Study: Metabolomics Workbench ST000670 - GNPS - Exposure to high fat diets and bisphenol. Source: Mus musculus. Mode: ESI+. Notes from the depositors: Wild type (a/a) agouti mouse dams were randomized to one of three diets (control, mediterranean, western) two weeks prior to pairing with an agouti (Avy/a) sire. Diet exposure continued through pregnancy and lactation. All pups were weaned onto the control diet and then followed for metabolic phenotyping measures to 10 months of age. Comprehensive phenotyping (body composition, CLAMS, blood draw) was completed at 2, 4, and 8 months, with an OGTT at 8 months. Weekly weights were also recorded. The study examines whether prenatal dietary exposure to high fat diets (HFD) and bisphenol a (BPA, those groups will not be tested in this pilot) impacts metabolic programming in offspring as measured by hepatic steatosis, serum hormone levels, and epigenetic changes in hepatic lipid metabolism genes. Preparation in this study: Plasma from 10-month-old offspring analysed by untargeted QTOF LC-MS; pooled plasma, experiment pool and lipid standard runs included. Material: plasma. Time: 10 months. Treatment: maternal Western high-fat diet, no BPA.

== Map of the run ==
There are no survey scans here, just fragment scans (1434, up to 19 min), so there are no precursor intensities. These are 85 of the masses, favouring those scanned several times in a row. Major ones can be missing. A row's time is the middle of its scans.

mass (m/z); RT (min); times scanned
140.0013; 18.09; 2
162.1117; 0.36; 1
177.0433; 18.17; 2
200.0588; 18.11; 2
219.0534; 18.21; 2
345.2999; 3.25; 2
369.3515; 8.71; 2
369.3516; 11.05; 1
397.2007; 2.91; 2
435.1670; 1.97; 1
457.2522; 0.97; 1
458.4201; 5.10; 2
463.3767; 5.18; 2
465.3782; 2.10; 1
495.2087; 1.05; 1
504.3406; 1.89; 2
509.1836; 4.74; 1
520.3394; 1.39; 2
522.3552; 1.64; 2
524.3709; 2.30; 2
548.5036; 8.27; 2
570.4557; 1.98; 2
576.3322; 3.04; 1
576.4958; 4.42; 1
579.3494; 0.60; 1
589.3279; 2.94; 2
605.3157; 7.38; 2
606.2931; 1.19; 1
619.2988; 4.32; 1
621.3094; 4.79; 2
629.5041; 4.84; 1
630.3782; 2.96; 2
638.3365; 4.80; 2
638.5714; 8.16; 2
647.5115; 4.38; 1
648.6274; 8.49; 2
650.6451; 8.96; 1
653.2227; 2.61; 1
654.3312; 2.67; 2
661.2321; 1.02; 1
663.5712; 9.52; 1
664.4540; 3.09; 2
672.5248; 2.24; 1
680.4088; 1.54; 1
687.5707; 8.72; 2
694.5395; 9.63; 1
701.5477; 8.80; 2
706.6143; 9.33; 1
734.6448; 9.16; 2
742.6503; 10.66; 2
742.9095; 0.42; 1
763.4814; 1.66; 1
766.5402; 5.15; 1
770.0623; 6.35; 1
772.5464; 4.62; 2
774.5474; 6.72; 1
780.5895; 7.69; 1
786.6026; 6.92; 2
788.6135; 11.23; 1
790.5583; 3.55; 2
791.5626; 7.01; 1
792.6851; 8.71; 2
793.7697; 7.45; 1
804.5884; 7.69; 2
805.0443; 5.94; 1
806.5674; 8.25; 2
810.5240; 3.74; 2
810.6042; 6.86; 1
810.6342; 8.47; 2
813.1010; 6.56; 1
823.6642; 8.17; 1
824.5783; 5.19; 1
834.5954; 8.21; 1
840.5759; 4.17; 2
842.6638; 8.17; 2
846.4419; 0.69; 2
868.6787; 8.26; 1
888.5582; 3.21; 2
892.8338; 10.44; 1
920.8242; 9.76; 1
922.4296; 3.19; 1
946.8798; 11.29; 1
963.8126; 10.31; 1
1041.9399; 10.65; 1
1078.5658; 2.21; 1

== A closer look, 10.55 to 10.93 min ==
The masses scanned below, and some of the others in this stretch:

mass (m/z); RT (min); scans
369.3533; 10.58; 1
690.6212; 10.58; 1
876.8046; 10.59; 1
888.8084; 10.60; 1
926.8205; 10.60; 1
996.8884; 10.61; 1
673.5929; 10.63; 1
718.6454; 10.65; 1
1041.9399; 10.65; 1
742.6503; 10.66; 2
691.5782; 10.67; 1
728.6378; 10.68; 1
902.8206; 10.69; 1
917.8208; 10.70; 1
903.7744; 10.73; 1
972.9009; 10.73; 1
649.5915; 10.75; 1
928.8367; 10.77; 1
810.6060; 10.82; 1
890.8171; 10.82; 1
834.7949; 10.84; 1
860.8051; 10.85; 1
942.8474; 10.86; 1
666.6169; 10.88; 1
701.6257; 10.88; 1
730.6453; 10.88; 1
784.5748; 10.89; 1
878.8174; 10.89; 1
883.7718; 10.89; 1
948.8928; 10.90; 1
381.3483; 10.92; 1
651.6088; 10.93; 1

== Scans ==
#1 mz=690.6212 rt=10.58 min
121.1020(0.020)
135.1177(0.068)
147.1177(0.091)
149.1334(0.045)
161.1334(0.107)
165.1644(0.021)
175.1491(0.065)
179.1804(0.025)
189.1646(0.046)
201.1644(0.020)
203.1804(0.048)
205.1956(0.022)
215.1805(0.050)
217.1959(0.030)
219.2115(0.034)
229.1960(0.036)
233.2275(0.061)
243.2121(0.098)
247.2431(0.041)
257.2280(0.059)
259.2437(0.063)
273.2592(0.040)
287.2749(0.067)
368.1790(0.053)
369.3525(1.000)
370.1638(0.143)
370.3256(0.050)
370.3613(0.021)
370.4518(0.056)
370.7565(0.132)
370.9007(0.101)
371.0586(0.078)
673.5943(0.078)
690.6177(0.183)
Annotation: cholesteryl ester; CE 20:4; C47H76O2; [M+NH4]+.
Peak formulas, by exact mass: 690.6177 C47H80NO2+ precursor; 673.5943 C47H77O2+; 369.3525 C27H45+; 287.2749 C21H35+; 273.2592 C20H33+; 259.2437 C19H31+; 257.2280 C19H29+; 247.2431 C18H31+; 243.2121 C18H27+; 233.2275 C17H29+; 215.1805 C16H23+; 203.1804 C15H23+; 189.1646 C14H21+; 175.1491 C13H19+; 161.1334 C12H17+; 149.1334 C11H17+; 147.1177 C11H15+; 135.1177 C10H15+

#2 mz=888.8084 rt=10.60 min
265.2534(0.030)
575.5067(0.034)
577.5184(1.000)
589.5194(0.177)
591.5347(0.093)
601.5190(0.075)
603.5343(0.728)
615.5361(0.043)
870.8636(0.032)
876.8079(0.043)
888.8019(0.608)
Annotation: Best ion formula, uncertain: C56H106NO6+.
Peak formulas, by exact mass: 888.8019 C56H106NO6+ precursor; 615.5361 C40H71O4+; 603.5343 C39H71O4+; 601.5190 C39H69O4+; 591.5347 C38H71O4+; 589.5194 C38H69O4+; 577.5184 C37H69O4+

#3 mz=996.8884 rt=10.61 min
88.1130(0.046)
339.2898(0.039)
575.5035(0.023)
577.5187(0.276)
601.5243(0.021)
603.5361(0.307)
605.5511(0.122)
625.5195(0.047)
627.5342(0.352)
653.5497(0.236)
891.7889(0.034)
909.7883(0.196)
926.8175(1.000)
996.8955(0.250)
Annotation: Best ion formula, uncertain: C64H118NO6+. This scan alone may not settle the call. Estimated probability 0.75.
Peak formulas, by exact mass: 996.8955 C64H118NO6+ precursor; 926.8175 C59H108NO6+; 909.7883 C59H105O6+; 653.5497 C43H73O4+; 627.5342 C41H71O4+; 625.5195 C41H69O4+; 605.5511 C39H73O4+; 603.5361 C39H71O4+; 577.5187 C37H69O4+

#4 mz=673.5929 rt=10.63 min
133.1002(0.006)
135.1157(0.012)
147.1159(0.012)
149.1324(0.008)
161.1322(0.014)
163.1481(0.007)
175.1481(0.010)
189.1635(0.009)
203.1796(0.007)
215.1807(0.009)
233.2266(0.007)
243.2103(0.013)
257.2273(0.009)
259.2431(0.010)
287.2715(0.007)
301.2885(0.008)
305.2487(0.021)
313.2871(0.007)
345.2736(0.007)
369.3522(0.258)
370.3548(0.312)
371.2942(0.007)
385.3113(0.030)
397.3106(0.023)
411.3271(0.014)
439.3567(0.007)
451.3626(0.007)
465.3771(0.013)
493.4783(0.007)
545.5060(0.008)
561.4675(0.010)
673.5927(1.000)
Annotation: Appears at about the same time as scan 1, and the two masses fit one molecule, C47H76O2, as [M+NH4]+ there and [M+H]+ here. That would make the ion C47H77O2+.

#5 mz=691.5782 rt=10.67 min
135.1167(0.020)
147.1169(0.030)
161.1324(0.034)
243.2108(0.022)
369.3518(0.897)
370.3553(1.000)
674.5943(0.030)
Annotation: Ranked ion formulas (unconfirmed): C45H75N2O3+, score 0.18. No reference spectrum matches.

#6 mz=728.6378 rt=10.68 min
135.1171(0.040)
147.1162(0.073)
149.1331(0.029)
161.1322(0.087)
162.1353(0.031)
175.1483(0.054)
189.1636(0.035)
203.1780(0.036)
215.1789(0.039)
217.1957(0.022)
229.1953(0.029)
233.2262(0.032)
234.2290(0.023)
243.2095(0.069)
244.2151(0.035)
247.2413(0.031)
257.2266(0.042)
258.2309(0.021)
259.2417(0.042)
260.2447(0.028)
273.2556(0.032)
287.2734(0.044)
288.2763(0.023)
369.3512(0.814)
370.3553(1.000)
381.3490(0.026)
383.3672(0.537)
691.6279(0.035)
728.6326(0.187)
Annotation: cholesteryl ester; CE 23:6; C50H78O2; [M+NH4]+. Double-bond position and branching are not determined.
Peak formulas, by exact mass: 728.6326 C50H82NO2+ precursor; 383.3672 C28H47+; 369.3512 C27H45+; 287.2734 C21H35+; 259.2417 C19H31+; 257.2266 C19H29+; 175.1483 C13H19+; 161.1322 C12H17+; 147.1162 C11H15+

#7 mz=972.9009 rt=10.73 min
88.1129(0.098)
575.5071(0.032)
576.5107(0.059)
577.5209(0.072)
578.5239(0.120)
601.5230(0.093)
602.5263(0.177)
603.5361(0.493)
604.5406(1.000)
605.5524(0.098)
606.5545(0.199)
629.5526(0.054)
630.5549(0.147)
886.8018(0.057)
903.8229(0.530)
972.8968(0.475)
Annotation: Best ion formula, uncertain: C62H118NO6+. Estimated probability 0.76.
Peak formulas, by exact mass: 972.8968 C62H118NO6+ precursor; 903.8229 C57H109NO6+•; 629.5526 C41H73O4+; 605.5524 C39H73O4+; 604.5406 C39H72O4+•; 603.5361 C39H71O4+; 602.5263 C39H70O4+•; 601.5230 C39H69O4+; 577.5209 C37H69O4+

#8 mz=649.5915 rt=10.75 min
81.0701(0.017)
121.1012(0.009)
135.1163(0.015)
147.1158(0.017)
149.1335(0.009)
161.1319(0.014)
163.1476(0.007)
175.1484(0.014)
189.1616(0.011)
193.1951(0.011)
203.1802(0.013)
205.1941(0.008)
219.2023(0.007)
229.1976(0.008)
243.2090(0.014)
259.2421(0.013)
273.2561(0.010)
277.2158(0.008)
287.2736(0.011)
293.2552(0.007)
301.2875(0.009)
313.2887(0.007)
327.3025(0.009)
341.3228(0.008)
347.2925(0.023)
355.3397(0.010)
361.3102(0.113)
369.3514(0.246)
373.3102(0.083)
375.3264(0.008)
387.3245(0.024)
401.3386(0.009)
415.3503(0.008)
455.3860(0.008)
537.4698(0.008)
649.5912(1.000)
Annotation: Tentatively the lipid CE 18:2 (C45H76O2, [M+H]+). Estimated probability 0.56.
Peak formulas, by exact mass: 649.5912 C45H77O2+ precursor; 387.3245 C26H43O2+; 373.3102 C25H41O2+; 369.3514 C27H45+; 361.3102 C24H41O2+; 287.2736 C21H35+; 259.2421 C19H31+; 203.1802 C15H23+; 193.1951 C14H25+; 175.1484 C13H19+; 161.1319 C12H17+; 135.1163 C10H15+; 81.0701 C6H9+

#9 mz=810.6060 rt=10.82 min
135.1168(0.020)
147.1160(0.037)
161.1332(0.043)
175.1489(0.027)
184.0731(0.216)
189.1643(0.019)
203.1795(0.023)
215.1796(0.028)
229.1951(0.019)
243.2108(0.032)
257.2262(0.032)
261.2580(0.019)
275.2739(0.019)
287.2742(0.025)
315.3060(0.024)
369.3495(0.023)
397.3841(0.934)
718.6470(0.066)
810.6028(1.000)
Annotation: Tentatively the lipid PC 38:4 (C46H84NO8P, [M+H]+). This scan alone may not settle the call. Estimated probability 0.50.
Peak formulas, by exact mass: 810.6028 C46H85NO8P+ precursor; 397.3841 C29H49+; 161.1332 C12H17+

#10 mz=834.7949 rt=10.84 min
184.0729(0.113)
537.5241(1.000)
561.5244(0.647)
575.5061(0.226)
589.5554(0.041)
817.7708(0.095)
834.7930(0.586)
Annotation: Ion C53H104NO5+, likely [M+NH4]+ of C53H100O5; structure open. Estimated probability 0.98. Likely class: Glycerolipids.
Peak formulas, by exact mass: 834.7930 C53H104NO5+ precursor; 817.7708 C53H101O5+; 589.5554 C39H73O3+; 561.5244 C37H69O3+; 537.5241 C35H69O3+

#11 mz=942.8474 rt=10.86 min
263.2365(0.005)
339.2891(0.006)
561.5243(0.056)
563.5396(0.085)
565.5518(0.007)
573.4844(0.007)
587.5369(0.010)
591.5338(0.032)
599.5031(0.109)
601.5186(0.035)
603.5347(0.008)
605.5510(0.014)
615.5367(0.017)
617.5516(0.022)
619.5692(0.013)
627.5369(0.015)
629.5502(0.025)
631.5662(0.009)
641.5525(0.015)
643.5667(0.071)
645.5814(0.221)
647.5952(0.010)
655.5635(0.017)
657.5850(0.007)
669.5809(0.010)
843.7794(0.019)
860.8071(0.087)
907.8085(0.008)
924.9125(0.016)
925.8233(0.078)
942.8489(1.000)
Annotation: Composition C60H112NO6+; not identified further. Estimated probability 0.99.
Peak formulas, by exact mass: 942.8489 C60H112NO6+ precursor; 925.8233 C60H109O6+; 860.8071 C55H106NO5+; 843.7794 C55H103O5+; 669.5809 C44H77O4+; 655.5635 C43H75O4+; 647.5952 C42H79O4+; 645.5814 C42H77O4+; 643.5667 C42H75O4+; 641.5525 C42H73O4+; 631.5662 C41H75O4+; 629.5502 C41H73O4+; 627.5369 C41H71O4+; 619.5692 C40H75O4+; 617.5516 C40H73O4+; 615.5367 C40H71O4+; 605.5510 C39H73O4+; 601.5186 C39H69O4+; 599.5031 C39H67O4+; 591.5338 C38H71O4+; 563.5396 C37H71O3+; 561.5243 C37H69O3+

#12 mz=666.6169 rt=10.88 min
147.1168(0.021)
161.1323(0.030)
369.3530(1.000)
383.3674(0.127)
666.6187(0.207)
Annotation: [M+NH4]+ of CE 18:2, C45H76O2 (rule-based lipid annotation). Double-bond position and branching are not determined.
Peak formulas, by exact mass: 666.6187 C45H80NO2+ precursor; 383.3674 C28H47+; 369.3530 C27H45+

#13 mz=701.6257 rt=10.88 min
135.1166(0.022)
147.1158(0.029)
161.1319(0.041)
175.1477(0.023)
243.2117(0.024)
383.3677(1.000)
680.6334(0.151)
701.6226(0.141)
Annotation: Ion C49H81O2+, likely [M+H]+ of C49H80O2; structure open. Estimated probability 0.92.
Peak formulas, by exact mass: 701.6226 C49H81O2+ precursor; 383.3677 C28H47+; 161.1319 C12H17+
Candidates for C49H80O2 [M+H]+, with the chance of each: CCCCCC=CC=CC=CC=CCCCCCCCC(=O)OC1CCC2(C)C(=CCC3C2CCC2(C)C(C(C)CCC(C)C(C)C)CCC32)C1: 0.49; none of these: 0.51

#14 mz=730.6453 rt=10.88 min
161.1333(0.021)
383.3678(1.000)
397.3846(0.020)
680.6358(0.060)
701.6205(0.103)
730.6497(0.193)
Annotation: Formula: undetermined. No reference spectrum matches.

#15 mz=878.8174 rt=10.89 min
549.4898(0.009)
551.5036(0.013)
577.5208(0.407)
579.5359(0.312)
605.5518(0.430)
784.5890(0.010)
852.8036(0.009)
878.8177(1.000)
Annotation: triacylglycerol; TG 52:1; C55H104O6; [M+NH4]+. Sum composition; the individual chains are not resolved.
Peak formulas, by exact mass: 878.8177 C55H108NO6+ precursor; 605.5518 C39H73O4+; 579.5359 C37H71O4+; 577.5208 C37H69O4+

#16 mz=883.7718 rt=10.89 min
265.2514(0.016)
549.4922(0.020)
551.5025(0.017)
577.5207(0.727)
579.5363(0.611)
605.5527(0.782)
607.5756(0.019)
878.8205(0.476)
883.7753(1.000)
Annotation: Comes out with scan 15, and together they fit one molecule, C55H104O6, as [M+NH4]+ there and [M+Na]+ here. So this ion is probably C55H104NaO6+.

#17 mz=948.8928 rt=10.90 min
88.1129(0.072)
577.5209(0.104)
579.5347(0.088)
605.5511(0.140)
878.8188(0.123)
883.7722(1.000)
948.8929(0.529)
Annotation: Composition C60H118NO6+; not identified further. This scan alone may not settle the call.

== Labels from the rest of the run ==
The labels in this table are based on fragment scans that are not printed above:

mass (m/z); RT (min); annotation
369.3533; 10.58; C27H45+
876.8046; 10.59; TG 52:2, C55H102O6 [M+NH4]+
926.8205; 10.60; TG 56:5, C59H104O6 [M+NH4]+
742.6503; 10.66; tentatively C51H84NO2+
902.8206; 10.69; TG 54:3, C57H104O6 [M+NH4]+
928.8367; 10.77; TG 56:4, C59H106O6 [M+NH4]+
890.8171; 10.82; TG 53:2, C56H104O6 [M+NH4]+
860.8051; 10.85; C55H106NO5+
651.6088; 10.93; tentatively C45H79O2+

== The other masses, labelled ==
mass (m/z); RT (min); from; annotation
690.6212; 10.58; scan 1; CE 20:4, C47H76O2 [M+NH4]+
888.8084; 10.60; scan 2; tentatively C56H106NO6+
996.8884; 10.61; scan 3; tentatively C64H118NO6+
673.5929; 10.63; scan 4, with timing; probably [M+H]+ of the molecule that gives 690.6212 (CE 20:4)
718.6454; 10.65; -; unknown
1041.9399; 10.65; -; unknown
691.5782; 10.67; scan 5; unknown
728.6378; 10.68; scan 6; CE 23:6, C50H78O2 [M+NH4]+
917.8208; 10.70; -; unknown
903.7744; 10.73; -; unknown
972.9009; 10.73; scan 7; tentatively C62H118NO6+
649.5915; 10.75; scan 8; tentatively CE 18:2, C45H76O2 [M+H]+
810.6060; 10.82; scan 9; tentatively PC 38:4, C46H84NO8P [M+H]+
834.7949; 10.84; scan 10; probably C53H100O5 [M+NH4]+
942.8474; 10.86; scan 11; C60H112NO6+
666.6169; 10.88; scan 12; CE 18:2, C45H76O2 [M+NH4]+
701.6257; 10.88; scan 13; probably C49H80O2 [M+H]+
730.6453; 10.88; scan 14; unknown
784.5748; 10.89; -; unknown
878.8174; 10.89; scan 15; TG 52:1, C55H104O6 [M+NH4]+
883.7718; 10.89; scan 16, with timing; probably [M+Na]+ of the molecule that gives 878.8174 (TG 52:1)
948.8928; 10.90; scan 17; probably C60H118NO6+
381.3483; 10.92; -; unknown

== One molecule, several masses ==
- At 10.58 min, 2 masses probably come from one molecule, CE 20:4 (C47H76O2): 690.6212 [M+NH4]+ and 673.5929 [M+H]+.
- At 10.89 min, 2 masses probably come from one molecule, TG 52:1 (C55H104O6): 878.8174 [M+NH4]+ and 883.7718 [M+Na]+.